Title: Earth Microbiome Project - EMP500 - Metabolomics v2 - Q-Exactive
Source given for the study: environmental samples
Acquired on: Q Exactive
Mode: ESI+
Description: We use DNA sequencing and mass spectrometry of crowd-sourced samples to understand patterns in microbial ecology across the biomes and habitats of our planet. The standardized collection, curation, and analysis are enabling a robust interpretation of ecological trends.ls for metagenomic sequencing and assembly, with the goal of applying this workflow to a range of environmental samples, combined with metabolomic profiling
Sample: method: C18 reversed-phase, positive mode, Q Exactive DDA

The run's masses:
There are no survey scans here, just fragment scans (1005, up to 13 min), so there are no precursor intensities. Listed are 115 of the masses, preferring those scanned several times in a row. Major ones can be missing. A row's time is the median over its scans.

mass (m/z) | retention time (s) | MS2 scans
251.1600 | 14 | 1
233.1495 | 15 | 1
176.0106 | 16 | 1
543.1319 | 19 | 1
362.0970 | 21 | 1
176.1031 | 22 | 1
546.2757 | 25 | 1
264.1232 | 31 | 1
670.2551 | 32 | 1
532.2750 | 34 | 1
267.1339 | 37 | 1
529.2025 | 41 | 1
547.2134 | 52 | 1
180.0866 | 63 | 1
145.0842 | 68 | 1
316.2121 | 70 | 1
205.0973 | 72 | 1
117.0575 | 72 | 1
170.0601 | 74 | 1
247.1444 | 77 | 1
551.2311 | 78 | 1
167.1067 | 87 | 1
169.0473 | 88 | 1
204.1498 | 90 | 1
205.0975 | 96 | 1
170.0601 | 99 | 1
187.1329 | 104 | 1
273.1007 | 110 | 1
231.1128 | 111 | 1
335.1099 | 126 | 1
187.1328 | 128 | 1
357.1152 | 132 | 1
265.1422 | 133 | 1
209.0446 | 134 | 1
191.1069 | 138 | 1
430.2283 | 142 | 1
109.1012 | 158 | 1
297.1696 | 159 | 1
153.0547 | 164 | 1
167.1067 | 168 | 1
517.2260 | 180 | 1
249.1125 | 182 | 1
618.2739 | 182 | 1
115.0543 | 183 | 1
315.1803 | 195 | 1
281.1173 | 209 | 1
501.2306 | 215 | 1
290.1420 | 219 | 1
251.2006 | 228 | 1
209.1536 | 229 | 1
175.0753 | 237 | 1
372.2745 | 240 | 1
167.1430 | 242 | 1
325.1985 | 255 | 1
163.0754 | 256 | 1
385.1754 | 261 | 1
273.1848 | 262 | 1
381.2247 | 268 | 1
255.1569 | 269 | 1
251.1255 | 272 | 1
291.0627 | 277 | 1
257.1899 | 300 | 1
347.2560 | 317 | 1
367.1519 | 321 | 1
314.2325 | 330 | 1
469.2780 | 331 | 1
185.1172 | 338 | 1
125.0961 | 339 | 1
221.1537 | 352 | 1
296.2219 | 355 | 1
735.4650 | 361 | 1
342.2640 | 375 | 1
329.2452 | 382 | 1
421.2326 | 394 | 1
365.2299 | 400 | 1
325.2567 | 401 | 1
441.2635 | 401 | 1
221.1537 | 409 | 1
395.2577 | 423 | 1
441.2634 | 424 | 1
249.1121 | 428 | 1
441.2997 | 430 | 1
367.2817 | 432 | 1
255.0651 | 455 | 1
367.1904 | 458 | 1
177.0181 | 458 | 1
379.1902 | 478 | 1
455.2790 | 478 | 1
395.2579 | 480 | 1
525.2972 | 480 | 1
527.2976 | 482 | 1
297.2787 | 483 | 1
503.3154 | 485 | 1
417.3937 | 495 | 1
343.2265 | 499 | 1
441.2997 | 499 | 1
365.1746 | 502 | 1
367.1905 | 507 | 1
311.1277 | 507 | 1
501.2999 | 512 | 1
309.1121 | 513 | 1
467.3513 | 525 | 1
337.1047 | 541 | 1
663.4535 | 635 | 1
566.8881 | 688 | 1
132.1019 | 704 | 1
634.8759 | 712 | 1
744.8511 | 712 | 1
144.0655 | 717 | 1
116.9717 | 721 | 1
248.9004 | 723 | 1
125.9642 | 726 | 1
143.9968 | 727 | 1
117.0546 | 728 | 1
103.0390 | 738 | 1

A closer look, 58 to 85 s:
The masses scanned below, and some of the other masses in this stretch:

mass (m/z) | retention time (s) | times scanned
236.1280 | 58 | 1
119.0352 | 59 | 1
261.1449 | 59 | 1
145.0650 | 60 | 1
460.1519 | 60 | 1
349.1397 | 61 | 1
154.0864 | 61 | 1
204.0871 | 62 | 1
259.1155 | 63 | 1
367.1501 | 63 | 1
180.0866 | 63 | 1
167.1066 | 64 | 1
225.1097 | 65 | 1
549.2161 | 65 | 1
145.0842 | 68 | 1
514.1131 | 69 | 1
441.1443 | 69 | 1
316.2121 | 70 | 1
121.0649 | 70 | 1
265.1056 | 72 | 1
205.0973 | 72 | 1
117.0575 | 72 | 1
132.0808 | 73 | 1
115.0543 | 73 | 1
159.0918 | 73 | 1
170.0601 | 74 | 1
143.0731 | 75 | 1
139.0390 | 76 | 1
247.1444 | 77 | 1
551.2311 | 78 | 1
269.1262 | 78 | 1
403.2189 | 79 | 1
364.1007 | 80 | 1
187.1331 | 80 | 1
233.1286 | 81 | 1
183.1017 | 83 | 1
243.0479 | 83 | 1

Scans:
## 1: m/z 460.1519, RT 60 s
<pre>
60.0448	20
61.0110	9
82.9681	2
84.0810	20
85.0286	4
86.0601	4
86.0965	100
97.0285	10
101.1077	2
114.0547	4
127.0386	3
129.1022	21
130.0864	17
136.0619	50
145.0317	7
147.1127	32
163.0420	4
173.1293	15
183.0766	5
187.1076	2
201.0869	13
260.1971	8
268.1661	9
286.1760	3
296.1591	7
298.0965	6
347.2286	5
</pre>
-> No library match. No confident formula. Small ions: 147.1127 C6H15N2O2+, 136.0619 C5H6N5+, 130.0864 C6H12NO2+, 129.1022 C6H13N2O+, 97.0285 C5H5O2+, 86.0965 C5H12N+, 84.0810 C5H10N+, 60.0448 C2H6NO+.

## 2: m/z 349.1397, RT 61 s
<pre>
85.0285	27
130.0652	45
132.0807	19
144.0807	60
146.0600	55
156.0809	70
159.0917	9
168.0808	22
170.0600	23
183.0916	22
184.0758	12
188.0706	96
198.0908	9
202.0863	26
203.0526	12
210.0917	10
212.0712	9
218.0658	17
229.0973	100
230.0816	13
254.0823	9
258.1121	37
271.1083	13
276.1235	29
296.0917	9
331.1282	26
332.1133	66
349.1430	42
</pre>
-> Ion formula C17H21N2O6+; adduct and structure open.
Assigned peaks: 85.0285 C4H5O2+; 130.0652 C9H8N+; 132.0807 C9H10N+; 144.0807 C10H10N+; 146.0600 C9H8NO+; 156.0809 C11H10N+; 159.0917 C10H11N2+; 168.0808 C12H10N+; 170.0600 C11H8NO+; 183.0916 C12H11N2+; 184.0758 C12H10NO+; 188.0706 C11H10NO2+; 198.0908 C13H12NO+; 202.0863 C12H12NO2+; 210.0917 C14H12NO+; 212.0712 C13H10NO2+; 218.0658 C8H12NO6+; 229.0973 C13H13N2O2+; 230.0816 C13H12NO3+; 258.1121 C15H16NO3+ (C2H5NO3 lost); 271.1083 C15H15N2O3+ (C2H6O3 lost); 276.1235 C15H18NO4+ (C2H3NO2 lost); 296.0917 C17H14NO4+ (2 H2O + NH3 lost); 331.1282 C17H19N2O5+ (H2O lost); 332.1133 C17H18NO6+ (NH3 lost); 349.1430 precursor

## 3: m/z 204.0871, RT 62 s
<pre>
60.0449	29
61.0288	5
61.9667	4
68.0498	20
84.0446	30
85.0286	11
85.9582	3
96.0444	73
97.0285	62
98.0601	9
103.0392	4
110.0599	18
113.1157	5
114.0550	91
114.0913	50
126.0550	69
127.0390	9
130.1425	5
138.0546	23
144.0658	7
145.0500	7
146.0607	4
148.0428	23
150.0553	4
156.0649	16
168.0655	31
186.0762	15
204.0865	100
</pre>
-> Ion formula C8H14NO5+; adduct and structure open.
Assigned peaks: 60.0449 C2H6NO+; 61.0288 C2H5O2+; 68.0498 C4H6N+; 84.0446 C4H6NO+; 85.0286 C4H5O2+; 96.0444 C5H6NO+; 97.0285 C5H5O2+; 98.0601 C5H8NO+; 103.0392 C4H7O3+; 110.0599 C6H8NO+ (C2H6O4 lost); 114.0550 C5H8NO2+ (C3H6O3 lost); 114.0913 C6H12NO+ (C2H2O4 lost); 126.0550 C6H8NO2+ (C2H6O3 lost); 127.0390 C6H7O3+ (C2H7NO2 lost); 138.0546 C7H8NO2+; 144.0658 C6H10NO3+ (C2H4O2 lost); 145.0500 C6H9O4+ (C2H5NO lost); 150.0553 C8H8NO2+ (3 H2O lost); 156.0649 C7H10NO3+ (CH4O2 lost); 168.0655 C8H10NO3+ (2 H2O lost); 186.0762 C8H12NO4+ (H2O lost); 204.0865 precursor

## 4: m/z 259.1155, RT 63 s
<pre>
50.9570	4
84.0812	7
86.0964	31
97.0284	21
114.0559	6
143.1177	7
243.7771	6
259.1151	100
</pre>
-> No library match. No confident formula. Small ions: 143.1177 C7H15N2O+, 86.0964 C5H12N+, 84.0812 C5H10N+.

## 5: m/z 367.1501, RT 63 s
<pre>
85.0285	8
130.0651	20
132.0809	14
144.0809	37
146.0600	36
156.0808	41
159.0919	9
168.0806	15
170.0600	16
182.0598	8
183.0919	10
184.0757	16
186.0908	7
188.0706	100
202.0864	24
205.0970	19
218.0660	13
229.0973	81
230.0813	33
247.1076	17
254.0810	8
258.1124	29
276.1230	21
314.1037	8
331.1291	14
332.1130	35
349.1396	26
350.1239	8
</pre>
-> Level 3: C17H22N2O7 | [M+H]+ | 1-beta-D-Glucopyranosyl-L-tryptophan or isomer | NC(Cc1cn(C2OC(CO)C(O)C(O)C2O)c2ccccc12)C(=O)O.
Assigned peaks: 85.0285 C4H5O2+; 130.0651 C9H8N+; 132.0809 C9H10N+; 144.0809 C10H10N+; 146.0600 C9H8NO+; 156.0808 C11H10N+; 159.0919 C10H11N2+; 168.0806 C12H10N+; 170.0600 C11H8NO+; 182.0598 C12H8NO+; 183.0919 C12H11N2+; 184.0757 C12H10NO+; 186.0908 C12H12NO+; 188.0706 C11H10NO2+; 202.0864 C12H12NO2+; 218.0660 C8H12NO6+; 229.0973 C13H13N2O2+; 230.0813 C13H12NO3+; 258.1124 C15H16NO3+; 276.1230 C15H18NO4+ (C2H5NO3 lost); 332.1130 C17H18NO6+ (H2O + NH3 lost)

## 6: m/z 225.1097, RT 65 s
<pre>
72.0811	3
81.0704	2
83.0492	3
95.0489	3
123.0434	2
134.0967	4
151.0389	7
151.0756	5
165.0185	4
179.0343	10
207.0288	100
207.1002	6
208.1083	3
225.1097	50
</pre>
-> Ion formula probably C10H18NaO4+. A better scan would help confirm this. Much of the strong signal is not assigned to this ion.

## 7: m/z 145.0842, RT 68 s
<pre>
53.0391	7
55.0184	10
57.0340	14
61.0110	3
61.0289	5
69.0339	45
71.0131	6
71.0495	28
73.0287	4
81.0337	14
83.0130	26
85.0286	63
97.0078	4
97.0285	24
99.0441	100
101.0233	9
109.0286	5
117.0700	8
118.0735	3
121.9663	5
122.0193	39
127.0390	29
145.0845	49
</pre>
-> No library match. No confident formula. Small ions: 101.0233 C4H5O3+, 99.0441 C5H7O2+, 85.0286 C4H5O2+, 71.0495 C4H7O+, 71.0131 C3H3O2+, 69.0339 C4H5O+.

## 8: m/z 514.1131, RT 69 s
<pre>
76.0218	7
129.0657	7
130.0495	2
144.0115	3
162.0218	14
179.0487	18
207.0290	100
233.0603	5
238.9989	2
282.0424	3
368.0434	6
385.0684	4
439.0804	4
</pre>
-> Ion formula probably C20H24N3O11S+. Class: Carboxylic acids and derivatives.
Assigned peaks: 76.0218 C2H6NS+; 129.0657 C5H9N2O2+; 162.0218 C5H8NO3S+; 207.0290 C10H7O5+; 233.0603 C16H9O2+; 368.0434 C15H14NO8S+; 439.0804 C18H19N2O9S+ (C2H5NO2 lost)

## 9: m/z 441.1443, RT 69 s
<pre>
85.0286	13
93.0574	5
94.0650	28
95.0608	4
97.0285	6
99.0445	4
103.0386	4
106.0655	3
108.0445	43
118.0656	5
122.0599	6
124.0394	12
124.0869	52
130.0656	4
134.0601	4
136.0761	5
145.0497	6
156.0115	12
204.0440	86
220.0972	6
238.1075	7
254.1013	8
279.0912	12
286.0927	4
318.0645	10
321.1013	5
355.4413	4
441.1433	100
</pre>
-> Likely Cc1cc(C)nc(NS(=O)(=O)c2ccc(NC3OC(CO)C(O)C(O)C3O)cc2)n1 (C18H24N4O7S, [M+H]+).
Candidates for C18H24N4O7S [M+H]+, with the chance of each: Cc1cc(C)nc(NS(=O)(=O)c2ccc(NC3OC(CO)C(O)C(O)C3O)cc2)n1, p=72%; none of these, p=28%
Assigned peaks: 85.0286 C4H5O2+; 94.0650 C6H8N+; 95.0608 C5H7N2+; 97.0285 C5H5O2+; 99.0445 C5H7O2+; 103.0386 C4H7O3+; 106.0655 C7H8N+; 108.0445 C6H6NO+; 118.0656 C8H8N+; 122.0599 C7H8NO+; 124.0394 C6H6NO2+; 124.0869 C6H10N3+ (piece *Nc1nc(C)cc(C)n1); 130.0656 C9H8N+; 134.0601 C8H8NO+; 136.0761 C8H10NO+; 145.0497 C6H9O4+; 156.0115 C6H6NO2S+; 220.0972 C12H14NO3+; 238.1075 C12H16NO4+; 279.0912 C12H15N4O2S+ (piece *Nc1ccc(S(=O)(=O)Nc2nc(C)cc(C)n2)cc1); 286.0927 C12H16NO7+; 318.0645 C12H16NO7S+ (piece *S(=O)(=O)c1ccc(NC2OC(CO)C(O)C(O)C2O)cc1); 441.1433 precursor

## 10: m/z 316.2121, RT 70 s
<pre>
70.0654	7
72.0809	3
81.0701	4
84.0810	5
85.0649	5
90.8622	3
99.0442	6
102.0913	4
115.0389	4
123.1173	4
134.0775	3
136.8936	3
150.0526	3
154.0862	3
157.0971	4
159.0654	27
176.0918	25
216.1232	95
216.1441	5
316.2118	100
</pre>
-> Tentatively COC(=O)CCC(=O)OCCN1C(C)(C)CC(O)CC1(C)C (C16H29NO5, [M+H]+).
Candidates for C16H29NO5 [M+H]+, with the chance of each: COC(=O)CCC(=O)OCCN1C(C)(C)CC(O)CC1(C)C, p=64%; C=C(CC(=O)OC)OOCCN1C(C)(C)CC(O)CC1(C)C, p=6%; COC(=O)CCC(=O)OCCN1C(C)(C)CCC(O)C1(C)C, p=3%; none of these, p=27%
Assigned peaks: 70.0654 C4H8N+; 81.0701 C6H9+; 84.0810 C5H10N+; 85.0649 C5H9O+; 99.0442 C5H7O2+; 102.0913 C5H12NO+; 115.0389 C5H7O3+; 123.1173 C9H15+; 159.0654 C7H11O4+; 176.0918 C7H14NO4+; 216.1232 C10H18NO4+; 316.2118 precursor

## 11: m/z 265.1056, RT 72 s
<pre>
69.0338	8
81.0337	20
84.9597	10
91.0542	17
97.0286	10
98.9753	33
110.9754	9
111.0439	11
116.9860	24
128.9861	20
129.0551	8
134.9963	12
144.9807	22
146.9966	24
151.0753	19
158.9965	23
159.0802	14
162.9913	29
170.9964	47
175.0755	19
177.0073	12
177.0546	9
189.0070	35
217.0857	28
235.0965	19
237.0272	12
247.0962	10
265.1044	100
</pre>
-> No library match. No confident formula. Small ions: 151.0753 C9H11O2+, 111.0439 C6H7O2+, 97.0286 C5H5O2+, 91.0542 C7H7+, 81.0337 C5H5O+, 69.0338 C4H5O+.

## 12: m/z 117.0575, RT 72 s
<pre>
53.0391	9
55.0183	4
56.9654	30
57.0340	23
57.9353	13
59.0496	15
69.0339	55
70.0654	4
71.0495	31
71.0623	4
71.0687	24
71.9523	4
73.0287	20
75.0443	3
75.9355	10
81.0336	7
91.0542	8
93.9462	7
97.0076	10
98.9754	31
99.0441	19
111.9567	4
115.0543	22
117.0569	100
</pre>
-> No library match. No confident formula.

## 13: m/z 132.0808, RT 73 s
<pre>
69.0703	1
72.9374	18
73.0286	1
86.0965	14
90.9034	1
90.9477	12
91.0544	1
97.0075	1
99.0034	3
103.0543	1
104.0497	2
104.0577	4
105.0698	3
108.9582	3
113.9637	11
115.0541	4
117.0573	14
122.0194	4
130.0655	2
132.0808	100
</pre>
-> Ion formula probably C9H10N+.

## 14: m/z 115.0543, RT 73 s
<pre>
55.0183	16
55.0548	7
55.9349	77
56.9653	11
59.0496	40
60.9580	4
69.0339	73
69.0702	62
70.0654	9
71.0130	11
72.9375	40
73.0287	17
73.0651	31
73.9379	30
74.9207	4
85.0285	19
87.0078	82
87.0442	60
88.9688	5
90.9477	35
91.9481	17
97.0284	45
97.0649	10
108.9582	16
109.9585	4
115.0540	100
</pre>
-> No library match. No confident formula.

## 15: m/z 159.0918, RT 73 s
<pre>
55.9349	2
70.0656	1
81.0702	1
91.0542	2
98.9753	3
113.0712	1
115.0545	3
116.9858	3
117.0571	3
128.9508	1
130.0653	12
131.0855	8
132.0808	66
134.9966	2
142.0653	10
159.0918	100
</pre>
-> Likely formula C10H10N2 ([M+H]+, ion C10H11N2+).
Candidates for C10H10N2 [M+H]+, with the chance of each: 1,2,3,4-tetrahydropyrrolo[2,3-b]indole, c1ccc2c3c([nH]c2c1)NCC3, p=15%; none of these, p=85%
Assigned peaks: 115.0545 C9H7+ (CH4N2 lost); 130.0653 C9H8N+ (CH3N lost); 132.0808 C9H10N+ (HCN lost); 142.0653 C10H8N+ (NH3 lost); 159.0918 precursor

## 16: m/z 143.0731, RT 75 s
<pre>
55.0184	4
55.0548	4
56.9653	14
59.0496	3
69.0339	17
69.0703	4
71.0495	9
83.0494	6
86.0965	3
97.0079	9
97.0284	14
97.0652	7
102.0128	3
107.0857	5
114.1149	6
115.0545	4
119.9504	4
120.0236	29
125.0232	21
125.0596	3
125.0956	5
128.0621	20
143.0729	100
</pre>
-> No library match. No confident formula. Small ions: 115.0545 C9H7+.

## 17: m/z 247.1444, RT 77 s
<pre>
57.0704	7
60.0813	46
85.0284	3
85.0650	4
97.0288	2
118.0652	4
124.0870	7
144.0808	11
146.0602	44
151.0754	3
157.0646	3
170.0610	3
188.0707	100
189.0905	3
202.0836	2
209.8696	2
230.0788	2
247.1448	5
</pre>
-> C14H18N2O2, seen as [M+H]+. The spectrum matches Hypaphorine, C[N+](C)(C)C(Cc1c[nH]c2ccccc12)C(=O)[O-] (MSI level 2).
Assigned peaks: 60.0813 C3H10N+ protonated trimethylamine; 118.0652 C8H8N+ (piece *c1c[nH]c2ccccc12); 144.0808 C10H10N+; 146.0602 C9H8NO+; 170.0610 C11H8NO+; 188.0707 C11H10NO2+ (C3H9N lost); 247.1448 precursor

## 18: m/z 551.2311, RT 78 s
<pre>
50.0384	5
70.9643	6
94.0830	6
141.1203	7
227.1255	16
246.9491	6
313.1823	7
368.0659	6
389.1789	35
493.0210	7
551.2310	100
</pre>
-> Ion formula probably C22H40NaO14+.
Assigned peaks: 227.1255 C10H20NaO4+; 389.1789 C16H30NaO9+; 551.2310 precursor

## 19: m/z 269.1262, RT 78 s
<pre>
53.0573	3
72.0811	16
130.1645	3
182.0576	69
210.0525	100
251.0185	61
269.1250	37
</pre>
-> Elutes with scan 17, and together they fit one molecule, C14H18N2O2, as [M+H]+ there and [M+Na]+ here. That would make the ion C14H18N2NaO2+.
Assigned peaks: 72.0811 C4H10N+; 182.0576 C10H9NNaO+ (C4H9NO lost); 210.0525 C11H9NNaO2+ (C3H9N lost); 269.1250 precursor

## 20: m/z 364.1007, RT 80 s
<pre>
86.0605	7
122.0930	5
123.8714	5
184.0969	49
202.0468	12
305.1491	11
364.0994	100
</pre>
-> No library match. No confident formula. Neutral losses: C6H10O5 to 202.0468. Small ions: 86.0605 C4H8NO+.

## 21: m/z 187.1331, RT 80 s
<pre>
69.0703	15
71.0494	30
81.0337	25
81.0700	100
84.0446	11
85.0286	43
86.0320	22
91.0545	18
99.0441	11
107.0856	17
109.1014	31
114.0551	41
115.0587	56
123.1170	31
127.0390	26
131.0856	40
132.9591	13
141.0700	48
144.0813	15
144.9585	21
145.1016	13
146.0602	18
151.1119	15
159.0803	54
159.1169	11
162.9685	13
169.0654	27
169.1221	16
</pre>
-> Likely formula C10H18O3 ([M+H]+, ion C10H19O3+).

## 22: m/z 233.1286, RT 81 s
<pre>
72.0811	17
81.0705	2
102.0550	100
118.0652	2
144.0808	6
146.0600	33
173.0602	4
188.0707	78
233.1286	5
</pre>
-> Likely 2-(dimethylamino)-3-(1H-indol-3-yl)propanoic acid, CN(C)C(Cc1c[nH]c2ccccc12)C(=O)O (C13H16N2O2, [M+H]+).
Candidates for C13H16N2O2 [M+H]+, with the chance of each: 2-(dimethylamino)-3-(1H-indol-3-yl)propanoic acid, CN(C)C(Cc1c[nH]c2ccccc12)C(=O)O, p=77%; none of these, p=23%
Assigned peaks: 72.0811 C4H10N+; 102.0550 C4H8NO2+ (piece *C(C(=O)O)N(C)C); 144.0808 C10H10N+ (C3H7NO2 lost); 146.0600 C9H8NO+ (C4H9NO lost); 188.0707 C11H10NO2+ (C2H7N lost); 233.1286 precursor

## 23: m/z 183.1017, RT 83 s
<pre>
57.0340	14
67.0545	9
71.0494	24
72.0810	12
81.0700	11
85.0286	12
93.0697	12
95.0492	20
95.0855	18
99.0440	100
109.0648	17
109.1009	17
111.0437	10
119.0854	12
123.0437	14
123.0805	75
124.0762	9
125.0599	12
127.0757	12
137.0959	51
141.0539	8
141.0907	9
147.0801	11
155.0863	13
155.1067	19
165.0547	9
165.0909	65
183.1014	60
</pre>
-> Ion formula C10H15O3+; adduct and structure open.
Assigned peaks: 57.0340 C3H5O+; 67.0545 C5H7+; 71.0494 C4H7O+; 81.0700 C6H9+; 85.0286 C4H5O2+ (C6H10O lost); 93.0697 C7H9+ (C3H6O3 lost); 95.0492 C6H7O+ (C4H8O2 lost); 95.0855 C7H11+ (C3H4O3 lost); 99.0440 C5H7O2+ (C5H8O lost); 109.0648 C7H9O+ (C3H6O2 lost); 109.1009 C8H13+ (C2H2O3 lost); 111.0437 C6H7O2+ (C4H8O lost); 119.0854 C9H11+ (CH2O2 + H2O lost); 123.0437 C7H7O2+ (C3H8O lost); 123.0805 C8H11O+ (C2H4O2 lost); 125.0599 C7H9O2+ (C3H6O lost); 127.0757 C7H11O2+ (C3H4O lost); 137.0959 C9H13O+ (CH2O2 lost); 141.0539 C7H9O3+ (C3H6 lost); 141.0907 C8H13O2+ (C2H2O lost); 147.0801 C10H11O+ (2 H2O lost); 155.1067 C9H15O2+ (CO lost); 165.0909 C10H13O2+ (H2O lost); 183.1014 precursor

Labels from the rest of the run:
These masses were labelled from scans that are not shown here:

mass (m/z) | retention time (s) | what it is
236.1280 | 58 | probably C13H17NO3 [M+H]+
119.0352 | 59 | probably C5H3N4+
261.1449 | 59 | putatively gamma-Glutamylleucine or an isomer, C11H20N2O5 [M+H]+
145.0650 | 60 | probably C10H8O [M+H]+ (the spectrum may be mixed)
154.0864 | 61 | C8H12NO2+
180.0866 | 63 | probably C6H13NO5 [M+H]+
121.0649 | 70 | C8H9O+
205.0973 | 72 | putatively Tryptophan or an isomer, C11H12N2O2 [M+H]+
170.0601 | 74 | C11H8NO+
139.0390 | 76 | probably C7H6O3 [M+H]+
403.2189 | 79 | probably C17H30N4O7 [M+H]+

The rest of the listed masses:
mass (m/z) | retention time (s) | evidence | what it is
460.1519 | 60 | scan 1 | unlabelled
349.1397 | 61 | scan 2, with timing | probably [M+H-H2O]+ of the molecule that gives 367.1501 (tentatively 1-beta-D-Glucopyranosyl-L-tryptophan or an isomer)
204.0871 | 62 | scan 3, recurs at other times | C8H14NO5+ (perhaps background, or a peak's tail)
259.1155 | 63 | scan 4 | unlabelled
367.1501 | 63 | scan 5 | tentatively 1-beta-D-Glucopyranosyl-L-tryptophan or an isomer, C17H22N2O7 [M+H]+
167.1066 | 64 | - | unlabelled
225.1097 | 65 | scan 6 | tentatively C10H18NaO4+ (the spectrum may be mixed)
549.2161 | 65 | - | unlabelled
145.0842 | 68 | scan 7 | unlabelled
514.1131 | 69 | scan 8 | tentatively C20H24N3O11S+
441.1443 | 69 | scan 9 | likely Cc1cc(C)nc(NS(=O)(=O)c2ccc(NC3OC(CO)C(O)C(O)C3O)cc2)n1, C18H24N4O7S [M+H]+
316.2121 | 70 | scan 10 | tentatively COC(=O)CCC(=O)OCCN1C(C)(C)CC(O)CC1(C)C, C16H29NO5 [M+H]+, usually a lab contaminant
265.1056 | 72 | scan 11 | unlabelled
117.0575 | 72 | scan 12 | unlabelled
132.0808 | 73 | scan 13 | tentatively C9H10N+
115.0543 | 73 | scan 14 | unlabelled
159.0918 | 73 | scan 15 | probably C10H10N2 [M+H]+
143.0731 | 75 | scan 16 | unlabelled
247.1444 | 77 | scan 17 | putatively Hypaphorine, C14H18N2O2 [M+H]+
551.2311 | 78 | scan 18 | tentatively C22H40NaO14+
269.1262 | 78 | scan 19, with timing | probably [M+Na]+ of the molecule that gives 247.1444 (putatively Hypaphorine)
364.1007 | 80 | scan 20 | unlabelled
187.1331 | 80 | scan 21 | probably C10H18O3 [M+H]+
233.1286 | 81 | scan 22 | likely 2-(dimethylamino)-3-(1H-indol-3-yl)propanoic acid, C13H16N2O2 [M+H]+
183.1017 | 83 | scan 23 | C10H15O3+
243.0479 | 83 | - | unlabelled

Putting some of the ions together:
- At 63 s, 2 masses probably come from one molecule, tentatively 1-beta-D-Glucopyranosyl-L-tryptophan or an isomer (C17H22N2O7): 367.1501 [M+H]+ and 349.1397 [M+H-H2O]+.
- At 77 s, 2 masses probably come from one molecule, putatively Hypaphorine (C14H18N2O2): 247.1444 [M+H]+ and 269.1262 [M+Na]+.